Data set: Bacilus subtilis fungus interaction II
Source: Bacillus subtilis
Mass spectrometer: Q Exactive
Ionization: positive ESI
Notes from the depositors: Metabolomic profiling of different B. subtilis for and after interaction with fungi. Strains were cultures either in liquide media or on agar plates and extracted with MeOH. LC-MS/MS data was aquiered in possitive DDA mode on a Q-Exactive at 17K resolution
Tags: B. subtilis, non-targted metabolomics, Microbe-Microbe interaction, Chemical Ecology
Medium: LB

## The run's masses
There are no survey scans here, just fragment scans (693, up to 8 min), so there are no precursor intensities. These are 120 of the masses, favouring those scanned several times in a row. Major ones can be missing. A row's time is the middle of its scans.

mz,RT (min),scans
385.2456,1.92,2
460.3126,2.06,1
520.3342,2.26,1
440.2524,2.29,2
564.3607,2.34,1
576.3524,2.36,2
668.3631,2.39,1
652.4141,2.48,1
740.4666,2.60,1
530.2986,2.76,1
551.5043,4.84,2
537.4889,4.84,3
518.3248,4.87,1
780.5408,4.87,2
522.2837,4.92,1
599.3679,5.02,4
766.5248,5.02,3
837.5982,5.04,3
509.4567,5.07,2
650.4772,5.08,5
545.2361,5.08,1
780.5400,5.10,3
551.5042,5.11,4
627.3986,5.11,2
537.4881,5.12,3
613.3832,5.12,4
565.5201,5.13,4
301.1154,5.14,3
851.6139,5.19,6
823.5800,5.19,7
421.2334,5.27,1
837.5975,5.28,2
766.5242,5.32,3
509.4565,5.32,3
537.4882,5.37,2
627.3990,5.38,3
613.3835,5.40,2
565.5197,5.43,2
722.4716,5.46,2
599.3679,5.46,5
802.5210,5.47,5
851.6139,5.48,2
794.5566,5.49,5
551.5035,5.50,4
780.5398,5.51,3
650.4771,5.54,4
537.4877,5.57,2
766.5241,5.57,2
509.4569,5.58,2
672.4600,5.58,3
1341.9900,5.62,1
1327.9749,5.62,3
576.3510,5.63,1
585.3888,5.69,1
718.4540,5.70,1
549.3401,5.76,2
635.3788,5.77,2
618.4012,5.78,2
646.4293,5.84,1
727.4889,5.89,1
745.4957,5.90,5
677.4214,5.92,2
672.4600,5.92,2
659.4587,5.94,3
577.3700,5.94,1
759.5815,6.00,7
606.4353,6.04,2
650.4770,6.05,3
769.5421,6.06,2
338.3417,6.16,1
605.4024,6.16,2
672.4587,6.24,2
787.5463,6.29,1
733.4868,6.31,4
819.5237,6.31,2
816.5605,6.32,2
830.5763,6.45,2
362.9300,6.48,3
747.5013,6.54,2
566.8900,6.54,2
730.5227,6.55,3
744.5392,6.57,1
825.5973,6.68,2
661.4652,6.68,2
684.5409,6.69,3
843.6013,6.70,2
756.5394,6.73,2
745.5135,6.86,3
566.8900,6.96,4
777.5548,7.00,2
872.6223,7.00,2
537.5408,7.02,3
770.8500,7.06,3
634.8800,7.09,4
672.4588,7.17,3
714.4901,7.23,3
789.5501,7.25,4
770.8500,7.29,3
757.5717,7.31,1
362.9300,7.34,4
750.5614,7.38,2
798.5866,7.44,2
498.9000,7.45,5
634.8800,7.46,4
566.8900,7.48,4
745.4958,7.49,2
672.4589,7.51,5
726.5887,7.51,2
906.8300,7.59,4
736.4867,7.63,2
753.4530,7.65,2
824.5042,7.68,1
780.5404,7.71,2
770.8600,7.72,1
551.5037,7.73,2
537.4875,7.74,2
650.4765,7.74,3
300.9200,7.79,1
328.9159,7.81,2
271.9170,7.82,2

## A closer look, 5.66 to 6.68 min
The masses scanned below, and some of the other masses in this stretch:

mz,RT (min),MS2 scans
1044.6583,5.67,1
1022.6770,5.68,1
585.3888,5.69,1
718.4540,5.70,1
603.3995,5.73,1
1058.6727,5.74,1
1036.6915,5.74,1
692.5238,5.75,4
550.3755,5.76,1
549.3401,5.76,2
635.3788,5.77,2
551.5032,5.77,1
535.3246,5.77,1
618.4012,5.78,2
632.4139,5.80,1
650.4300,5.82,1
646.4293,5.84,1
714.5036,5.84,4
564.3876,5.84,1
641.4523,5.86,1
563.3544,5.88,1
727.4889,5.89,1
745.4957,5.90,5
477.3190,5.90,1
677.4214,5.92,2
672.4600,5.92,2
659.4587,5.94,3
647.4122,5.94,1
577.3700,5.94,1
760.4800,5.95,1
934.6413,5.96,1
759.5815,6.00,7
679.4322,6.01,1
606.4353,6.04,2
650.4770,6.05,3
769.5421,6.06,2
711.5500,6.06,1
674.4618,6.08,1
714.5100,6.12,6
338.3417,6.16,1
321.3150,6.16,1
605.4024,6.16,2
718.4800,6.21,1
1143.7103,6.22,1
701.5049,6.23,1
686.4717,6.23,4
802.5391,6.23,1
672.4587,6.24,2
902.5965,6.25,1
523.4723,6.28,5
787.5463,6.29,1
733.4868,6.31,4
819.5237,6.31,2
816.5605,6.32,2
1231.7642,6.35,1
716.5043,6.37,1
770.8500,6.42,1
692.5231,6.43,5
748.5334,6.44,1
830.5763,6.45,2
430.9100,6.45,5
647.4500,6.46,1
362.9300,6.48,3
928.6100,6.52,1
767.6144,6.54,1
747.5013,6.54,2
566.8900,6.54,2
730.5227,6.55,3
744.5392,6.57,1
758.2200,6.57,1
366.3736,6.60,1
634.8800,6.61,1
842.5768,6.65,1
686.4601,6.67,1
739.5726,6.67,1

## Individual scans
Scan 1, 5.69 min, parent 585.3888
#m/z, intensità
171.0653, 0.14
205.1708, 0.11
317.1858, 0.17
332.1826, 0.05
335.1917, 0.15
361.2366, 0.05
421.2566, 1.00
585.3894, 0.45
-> Tentative composition C32H54N2NaO6+. Another ion of the same compound would help confirm this.
Peaks:
  171.0653 C8H11O4+
  205.1708 C13H21N2+
  332.1826 C17H27NNaO4+
  421.2566 C22H38NaO6+
  585.3894 C32H54N2NaO6+ (precursor)

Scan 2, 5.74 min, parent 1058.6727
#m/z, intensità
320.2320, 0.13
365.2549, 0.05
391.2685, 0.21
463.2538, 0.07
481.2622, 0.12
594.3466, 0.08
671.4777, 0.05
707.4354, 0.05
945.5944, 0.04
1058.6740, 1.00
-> Ion C53H93N7NaO13+, likely [M+Na]+ of C53H93N7O13; structure open. Likely class: Peptidomimetics.

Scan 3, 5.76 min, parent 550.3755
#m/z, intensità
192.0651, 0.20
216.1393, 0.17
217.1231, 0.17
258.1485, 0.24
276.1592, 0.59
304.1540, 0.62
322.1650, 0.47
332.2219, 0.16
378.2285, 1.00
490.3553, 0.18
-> Tentative composition C31H52NO7+. Likely class: Carboxylic acids and derivatives.
Peaks:
  192.0651 C10H10NO3+
  216.1393 C14H18NO+
  217.1231 C14H17O2+
  258.1485 C16H20NO2+
  276.1592 C16H22NO3+
  304.1540 C17H22NO4+
  322.1650 C17H24NO5+
  332.2219 C20H30NO3+
  378.2285 C21H32NO5+
  490.3553 C29H48NO5+ (C2H4O2 lost)

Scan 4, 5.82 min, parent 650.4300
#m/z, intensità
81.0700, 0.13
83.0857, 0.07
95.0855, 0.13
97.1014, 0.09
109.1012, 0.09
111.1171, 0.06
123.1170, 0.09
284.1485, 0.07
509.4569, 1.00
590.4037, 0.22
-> Small ions: 123.1170 C9H15+, 111.1171 C8H15+, 109.1012 C8H13+, 97.1014 C7H13+, 95.0855 C7H11+, 83.0857 C6H11+, 81.0700 C6H9+.

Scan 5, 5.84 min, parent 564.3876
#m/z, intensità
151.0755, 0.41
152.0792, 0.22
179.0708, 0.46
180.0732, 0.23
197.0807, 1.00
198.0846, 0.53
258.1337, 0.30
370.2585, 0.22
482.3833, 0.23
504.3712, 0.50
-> Ion C30H55NNaO7+, likely [M+Na]+ of C30H55NO7; structure open. This scan alone may not settle the call.
Peaks:
  151.0755 C9H11O2+
  179.0708 C10H11O3+
  197.0807 C10H13O4+
  258.1337 C12H20NO5+
  504.3712 C30H50NO5+

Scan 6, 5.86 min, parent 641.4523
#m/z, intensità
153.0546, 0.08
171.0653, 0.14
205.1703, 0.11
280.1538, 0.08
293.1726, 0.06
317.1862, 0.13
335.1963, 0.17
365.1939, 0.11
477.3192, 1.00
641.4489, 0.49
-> Tentative composition C36H62N2NaO6+. Another ion of the same compound would help confirm this.
Peaks:
  153.0546 C8H9O3+
  171.0653 C8H11O4+
  205.1703 C13H21N2+
  317.1862 C18H25N2O3+
  365.1939 C18H30NaO6+
  641.4489 C36H62N2NaO6+ (precursor)

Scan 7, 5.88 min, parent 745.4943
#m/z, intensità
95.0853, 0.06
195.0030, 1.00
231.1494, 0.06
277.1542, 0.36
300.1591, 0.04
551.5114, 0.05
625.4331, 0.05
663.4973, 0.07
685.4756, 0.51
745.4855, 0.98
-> Mass differences fit C2H4O2 to 685.4756. Small ions: 95.0853 C7H11+.

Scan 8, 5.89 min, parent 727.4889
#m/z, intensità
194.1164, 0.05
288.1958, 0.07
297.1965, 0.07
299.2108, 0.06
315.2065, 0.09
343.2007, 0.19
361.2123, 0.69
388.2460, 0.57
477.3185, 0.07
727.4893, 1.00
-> Tentative composition C40H68N2NaO8+. Another ion of the same compound would help confirm this.
Peaks:
  194.1164 C9H17NNaO2+
  288.1958 C18H26NO2+
  297.1965 C19H25N2O+
  388.2460 C21H35NNaO4+
  727.4893 C40H68N2NaO8+ (precursor)

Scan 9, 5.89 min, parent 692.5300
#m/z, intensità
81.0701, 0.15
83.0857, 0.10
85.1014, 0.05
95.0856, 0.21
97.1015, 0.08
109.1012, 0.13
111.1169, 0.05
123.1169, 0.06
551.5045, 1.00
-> Candidate ion formulas, none certain: C37H74NO10+ 0.36. Small ions: 123.1169 C9H15+, 111.1169 C8H15+, 109.1012 C8H13+, 97.1015 C7H13+, 95.0856 C7H11+, 85.1014 C6H13+, 83.0857 C6H11+, 81.0701 C6H9+.

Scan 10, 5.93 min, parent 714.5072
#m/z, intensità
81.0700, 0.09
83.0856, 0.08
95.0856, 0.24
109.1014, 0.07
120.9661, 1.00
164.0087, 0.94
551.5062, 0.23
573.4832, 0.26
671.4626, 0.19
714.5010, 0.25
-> The ion is C37H74NNaO8P+. Likely class: Glycerophospholipids.
Peaks:
  81.0700 C6H9+
  83.0856 C6H11+
  95.0856 C7H11+
  109.1014 C8H13+
  164.0087 C2H8NNaO4P+
  551.5062 C35H67O4+
  573.4832 C35H66NaO4+
  671.4626 C35H69NaO8P+ (C2H5N lost)
  714.5010 C37H74NNaO8P+ (precursor)

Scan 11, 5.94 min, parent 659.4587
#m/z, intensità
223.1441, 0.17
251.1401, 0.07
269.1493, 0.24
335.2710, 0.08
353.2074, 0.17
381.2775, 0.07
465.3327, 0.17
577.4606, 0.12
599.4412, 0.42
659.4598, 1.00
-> Ion C36H64N2NaO7+, likely [M+Na]+ of C36H64N2O7; structure open.
Peaks:
  223.1441 C12H19N2O2+
  269.1493 C13H21N2O4+
  577.4606 C34H61N2O5+ (C2H3NaO2 lost)
  599.4412 C34H60N2NaO5+ (C2H4O2 lost)
  659.4598 C36H64N2NaO7+ (precursor)

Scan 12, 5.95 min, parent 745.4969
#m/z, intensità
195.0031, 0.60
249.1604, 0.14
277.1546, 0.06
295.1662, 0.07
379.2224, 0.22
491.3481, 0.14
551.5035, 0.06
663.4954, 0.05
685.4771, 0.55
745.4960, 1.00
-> Tentative composition C38H75NaO10P+.
Peaks:
  195.0031 C3H9NaO6P+
  277.1546 C11H27NaO4P+
  379.2224 C16H37NaO6P+
  685.4771 C36H71NaO8P+ (C2H4O2 lost)
  745.4960 C38H75NaO10P+ (precursor)

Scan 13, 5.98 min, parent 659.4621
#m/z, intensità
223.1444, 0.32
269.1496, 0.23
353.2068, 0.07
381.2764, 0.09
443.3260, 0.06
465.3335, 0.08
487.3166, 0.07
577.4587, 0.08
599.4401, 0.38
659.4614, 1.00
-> Tentative composition C36H64N2NaO7+.
Peaks:
  223.1444 C12H19N2O2+
  269.1496 C13H21N2O4+
  487.3166 C26H44N2NaO5+
  599.4401 C34H60N2NaO5+ (C2H4O2 lost)
  659.4614 C36H64N2NaO7+ (precursor)

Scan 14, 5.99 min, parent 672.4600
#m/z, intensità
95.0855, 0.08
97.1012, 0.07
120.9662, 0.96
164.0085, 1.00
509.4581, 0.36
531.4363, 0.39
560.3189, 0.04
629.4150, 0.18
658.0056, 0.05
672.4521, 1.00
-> Small ions: 97.1012 C7H13+, 95.0855 C7H11+.

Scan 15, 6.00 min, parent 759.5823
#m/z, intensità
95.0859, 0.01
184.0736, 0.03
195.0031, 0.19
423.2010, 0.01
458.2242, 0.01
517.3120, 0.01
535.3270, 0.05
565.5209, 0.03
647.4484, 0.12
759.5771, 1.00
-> Small ions: 95.0859 C7H11+.

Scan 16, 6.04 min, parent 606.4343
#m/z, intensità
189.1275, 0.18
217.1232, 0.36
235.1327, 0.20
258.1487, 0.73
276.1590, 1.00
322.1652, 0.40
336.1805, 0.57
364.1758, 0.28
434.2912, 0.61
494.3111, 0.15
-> Candidate ion formulas, none certain: C35H60NO7+ 0.25.

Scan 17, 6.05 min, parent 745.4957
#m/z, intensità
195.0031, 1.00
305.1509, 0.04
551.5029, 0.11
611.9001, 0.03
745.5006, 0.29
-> Tentative composition C38H75NaO10P+. This scan alone may not settle the call.
Peaks:
  195.0031 C3H9NaO6P+
  745.5006 C38H75NaO10P+ (precursor)

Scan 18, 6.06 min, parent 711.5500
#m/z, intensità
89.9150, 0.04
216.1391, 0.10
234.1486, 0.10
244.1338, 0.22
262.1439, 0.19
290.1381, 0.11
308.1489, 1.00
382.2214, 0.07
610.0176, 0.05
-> Candidate ion formulas, none certain: C40H75N2O8+ 0.11.

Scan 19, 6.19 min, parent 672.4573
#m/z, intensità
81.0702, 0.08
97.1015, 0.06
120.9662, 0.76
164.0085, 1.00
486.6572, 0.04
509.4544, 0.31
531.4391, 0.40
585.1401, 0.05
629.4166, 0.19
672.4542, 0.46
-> Probably PE 29:0, C34H68NO8P, as [M+Na]+. This scan alone may not settle the call.
Peaks:
  81.0702 C6H9+
  97.1015 C7H13+
  164.0085 C2H8NNaO4P+
  509.4544 C30H62NaO4+
  531.4391 C32H60NaO4+
  629.4166 C32H63NaO8P+ (C2H5N lost)
  672.4542 C34H68NNaO8P+ (precursor)

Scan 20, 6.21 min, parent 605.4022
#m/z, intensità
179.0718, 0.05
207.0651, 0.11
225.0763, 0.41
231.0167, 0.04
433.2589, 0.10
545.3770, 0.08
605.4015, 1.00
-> Tentative composition C33H58NaO8+.
Peaks:
  207.0651 C11H11O4+
  225.0763 C11H13O5+
  433.2589 C23H38NaO6+
  605.4015 C33H58NaO8+ (precursor)

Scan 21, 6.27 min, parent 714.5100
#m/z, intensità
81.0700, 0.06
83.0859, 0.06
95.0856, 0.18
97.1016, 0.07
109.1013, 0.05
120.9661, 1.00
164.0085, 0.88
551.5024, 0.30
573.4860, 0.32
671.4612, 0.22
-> The ion is C37H74NNaO8P+. Likely class: Glycerophospholipids.
Peaks:
  81.0700 C6H9+
  83.0859 C6H11+
  95.0856 C7H11+
  97.1016 C7H13+
  109.1013 C8H13+
  164.0085 C2H8NNaO4P+
  573.4860 C35H66NaO4+
  671.4612 C35H69NaO8P+ (C2H5N lost)

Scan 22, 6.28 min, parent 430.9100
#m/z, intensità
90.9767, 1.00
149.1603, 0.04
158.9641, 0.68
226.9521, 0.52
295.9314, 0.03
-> Reads as salt cluster ion.

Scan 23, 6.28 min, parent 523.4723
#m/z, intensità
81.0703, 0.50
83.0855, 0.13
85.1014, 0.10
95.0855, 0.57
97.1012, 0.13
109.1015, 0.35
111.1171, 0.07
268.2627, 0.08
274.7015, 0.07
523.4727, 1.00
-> Tentative composition C33H63O4+.
Peaks:
  81.0703 C6H9+
  83.0855 C6H11+
  85.1014 C6H13+
  95.0855 C7H11+
  97.1012 C7H13+
  109.1015 C8H13+
  111.1171 C8H15+
  523.4727 C33H63O4+ (precursor)

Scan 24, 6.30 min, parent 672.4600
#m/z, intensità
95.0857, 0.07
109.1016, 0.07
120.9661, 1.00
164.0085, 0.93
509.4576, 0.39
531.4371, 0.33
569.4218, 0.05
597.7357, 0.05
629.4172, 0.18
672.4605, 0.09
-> The ion is C34H68NNaO8P+. Likely class: Glycerophospholipids.
Peaks:
  95.0857 C7H11+
  109.1016 C8H13+
  164.0085 C2H8NNaO4P+
  531.4371 C32H60NaO4+
  629.4172 C32H63NaO8P+ (C2H5N lost)
  672.4605 C34H68NNaO8P+ (precursor)

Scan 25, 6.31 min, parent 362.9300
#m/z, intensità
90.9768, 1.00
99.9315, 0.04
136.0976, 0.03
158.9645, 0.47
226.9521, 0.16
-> Reads as salt cluster ion.

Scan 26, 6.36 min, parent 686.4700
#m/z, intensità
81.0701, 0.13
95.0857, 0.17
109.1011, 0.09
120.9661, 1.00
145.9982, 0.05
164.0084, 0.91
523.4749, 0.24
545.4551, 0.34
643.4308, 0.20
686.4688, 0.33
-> The ion is C35H70NNaO8P+. Likely class: Glycerophospholipids.
Peaks:
  81.0701 C6H9+
  95.0857 C7H11+
  109.1011 C8H13+
  145.9982 C2H6NNaO3P+
  164.0084 C2H8NNaO4P+
  523.4749 C33H63O4+
  545.4551 C33H62NaO4+
  643.4308 C33H65NaO8P+ (C2H5N lost)
  686.4688 C35H70NNaO8P+ (precursor)

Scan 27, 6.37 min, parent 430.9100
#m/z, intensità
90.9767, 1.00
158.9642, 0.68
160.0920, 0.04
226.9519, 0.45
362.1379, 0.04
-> Reads as salt cluster ion.

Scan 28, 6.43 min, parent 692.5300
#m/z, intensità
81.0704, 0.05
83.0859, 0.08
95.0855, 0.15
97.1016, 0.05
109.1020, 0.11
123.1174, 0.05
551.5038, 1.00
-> Candidate ion formulas, none certain: C37H74NO10+ 0.28. Small ions: 123.1174 C9H15+, 109.1020 C8H13+, 95.0855 C7H11+, 83.0859 C6H11+.

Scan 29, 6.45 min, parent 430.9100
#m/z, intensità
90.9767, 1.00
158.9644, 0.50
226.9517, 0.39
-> Reads as salt cluster ion.

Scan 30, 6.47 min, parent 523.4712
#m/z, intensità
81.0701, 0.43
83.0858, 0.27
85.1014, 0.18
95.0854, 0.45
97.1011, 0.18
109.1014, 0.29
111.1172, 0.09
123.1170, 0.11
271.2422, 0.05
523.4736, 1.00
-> Tentative composition C33H63O4+.
Peaks:
  81.0701 C6H9+
  83.0858 C6H11+
  85.1014 C6H13+
  95.0854 C7H11+
  97.1011 C7H13+
  109.1014 C8H13+
  111.1172 C8H15+
  123.1170 C9H15+
  271.2422 C20H31+
  523.4736 C33H63O4+ (precursor)

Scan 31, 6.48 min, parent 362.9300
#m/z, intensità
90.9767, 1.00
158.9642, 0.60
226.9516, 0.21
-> Reads as salt cluster ion.

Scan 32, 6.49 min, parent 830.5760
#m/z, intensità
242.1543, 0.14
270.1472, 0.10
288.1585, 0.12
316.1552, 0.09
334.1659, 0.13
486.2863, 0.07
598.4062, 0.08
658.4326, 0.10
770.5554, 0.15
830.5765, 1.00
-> Mass differences fit C2H4O2 to 770.5554.

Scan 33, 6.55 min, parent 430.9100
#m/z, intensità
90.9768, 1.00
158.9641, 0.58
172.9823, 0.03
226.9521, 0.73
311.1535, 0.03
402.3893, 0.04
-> Reads as salt cluster ion.

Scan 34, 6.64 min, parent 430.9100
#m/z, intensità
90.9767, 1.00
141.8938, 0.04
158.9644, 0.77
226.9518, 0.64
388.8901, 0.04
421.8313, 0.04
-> Reads as salt cluster ion.

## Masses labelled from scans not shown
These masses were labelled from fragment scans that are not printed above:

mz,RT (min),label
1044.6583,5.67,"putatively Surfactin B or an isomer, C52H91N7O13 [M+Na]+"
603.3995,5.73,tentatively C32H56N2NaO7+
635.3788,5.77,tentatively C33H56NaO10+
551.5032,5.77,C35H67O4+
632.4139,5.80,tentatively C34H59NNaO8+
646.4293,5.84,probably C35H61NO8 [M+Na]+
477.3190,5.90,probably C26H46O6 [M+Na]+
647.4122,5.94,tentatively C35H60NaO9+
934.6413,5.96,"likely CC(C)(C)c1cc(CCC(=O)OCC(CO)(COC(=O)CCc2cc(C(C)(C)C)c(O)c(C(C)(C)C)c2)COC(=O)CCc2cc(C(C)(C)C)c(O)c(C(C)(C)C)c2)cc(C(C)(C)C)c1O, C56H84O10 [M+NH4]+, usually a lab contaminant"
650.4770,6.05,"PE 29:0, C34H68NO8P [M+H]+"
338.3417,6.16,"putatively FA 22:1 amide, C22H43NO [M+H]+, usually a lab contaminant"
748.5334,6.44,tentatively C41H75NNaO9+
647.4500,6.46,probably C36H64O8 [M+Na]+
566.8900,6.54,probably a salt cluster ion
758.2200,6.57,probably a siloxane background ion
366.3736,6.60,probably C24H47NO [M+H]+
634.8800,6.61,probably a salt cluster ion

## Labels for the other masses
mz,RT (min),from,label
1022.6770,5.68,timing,probably [M+H]+ of the molecule that gives 1044.6583 (putatively Surfactin B or an isomer)
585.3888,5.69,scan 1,tentatively C32H54N2NaO6+
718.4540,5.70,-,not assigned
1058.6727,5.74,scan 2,probably C53H93N7O13 [M+Na]+
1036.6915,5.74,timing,probably [M+H]+ of the molecule that gives 1058.6727 (C53H93N7O13)
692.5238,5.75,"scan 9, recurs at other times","not assigned (perhaps background, or a peak's tail)"
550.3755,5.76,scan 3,tentatively C31H52NO7+
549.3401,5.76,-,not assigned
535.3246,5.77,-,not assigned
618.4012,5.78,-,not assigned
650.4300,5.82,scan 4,not assigned
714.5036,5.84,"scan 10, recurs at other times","C37H74NNaO8P+ (perhaps background, or a peak's tail)"
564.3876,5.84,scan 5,probably C30H55NO7 [M+Na]+
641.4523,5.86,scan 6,tentatively C36H62N2NaO6+
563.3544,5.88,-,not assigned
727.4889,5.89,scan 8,tentatively C40H68N2NaO8+
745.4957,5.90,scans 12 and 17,tentatively C38H75NaO10P+
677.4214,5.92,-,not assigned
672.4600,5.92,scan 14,not assigned
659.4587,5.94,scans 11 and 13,probably C36H64N2O7 [M+Na]+
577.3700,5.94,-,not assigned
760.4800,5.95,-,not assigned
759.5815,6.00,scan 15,not assigned
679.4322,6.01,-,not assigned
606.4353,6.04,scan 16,not assigned
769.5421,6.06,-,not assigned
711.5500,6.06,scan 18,not assigned
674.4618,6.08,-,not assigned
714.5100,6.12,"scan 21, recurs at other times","C37H74NNaO8P+ (perhaps background, or a peak's tail)"
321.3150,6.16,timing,"probably [M+H-NH3]+ of the molecule that gives 338.3417 (putatively FA 22:1 amide), usually a lab contaminant"
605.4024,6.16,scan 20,tentatively C33H58NaO8+
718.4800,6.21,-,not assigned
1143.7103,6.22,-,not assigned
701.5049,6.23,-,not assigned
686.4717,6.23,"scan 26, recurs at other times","C35H70NNaO8P+ (perhaps background, or a peak's tail)"
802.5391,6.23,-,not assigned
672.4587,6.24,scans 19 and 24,"likely PE 29:0, C34H68NO8P [M+Na]+"
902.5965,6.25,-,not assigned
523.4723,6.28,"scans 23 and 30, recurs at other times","tentatively C33H63O4+ (perhaps background, or a peak's tail)"
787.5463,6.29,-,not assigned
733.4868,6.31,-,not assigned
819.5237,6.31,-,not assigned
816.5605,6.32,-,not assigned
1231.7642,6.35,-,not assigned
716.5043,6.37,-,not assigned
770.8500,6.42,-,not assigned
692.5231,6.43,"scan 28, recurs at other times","not assigned (perhaps background, or a peak's tail)"
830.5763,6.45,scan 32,not assigned
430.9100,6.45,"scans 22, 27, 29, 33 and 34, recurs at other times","probably a salt cluster ion (perhaps background, or a peak's tail)"
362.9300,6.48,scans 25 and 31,probably a salt cluster ion
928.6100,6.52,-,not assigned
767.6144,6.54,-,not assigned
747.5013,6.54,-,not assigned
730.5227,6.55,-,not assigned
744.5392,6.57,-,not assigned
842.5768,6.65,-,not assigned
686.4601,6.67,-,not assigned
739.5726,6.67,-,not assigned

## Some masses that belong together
- At 5.67 min, 2 masses probably come from one molecule, putatively Surfactin B or an isomer (C52H91N7O13): 1044.6583 [M+Na]+ and 1022.6770 [M+H]+.
- At 5.74 min, 2 masses probably come from one molecule, C53H93N7O13: 1058.6727 [M+Na]+ and 1036.6915 [M+H]+.
- At 6.16 min, 2 masses probably come from one molecule, putatively FA 22:1 amide (C22H43NO), usually a lab contaminant: 338.3417 [M+H]+ and 321.3150 [M+H-NH3]+.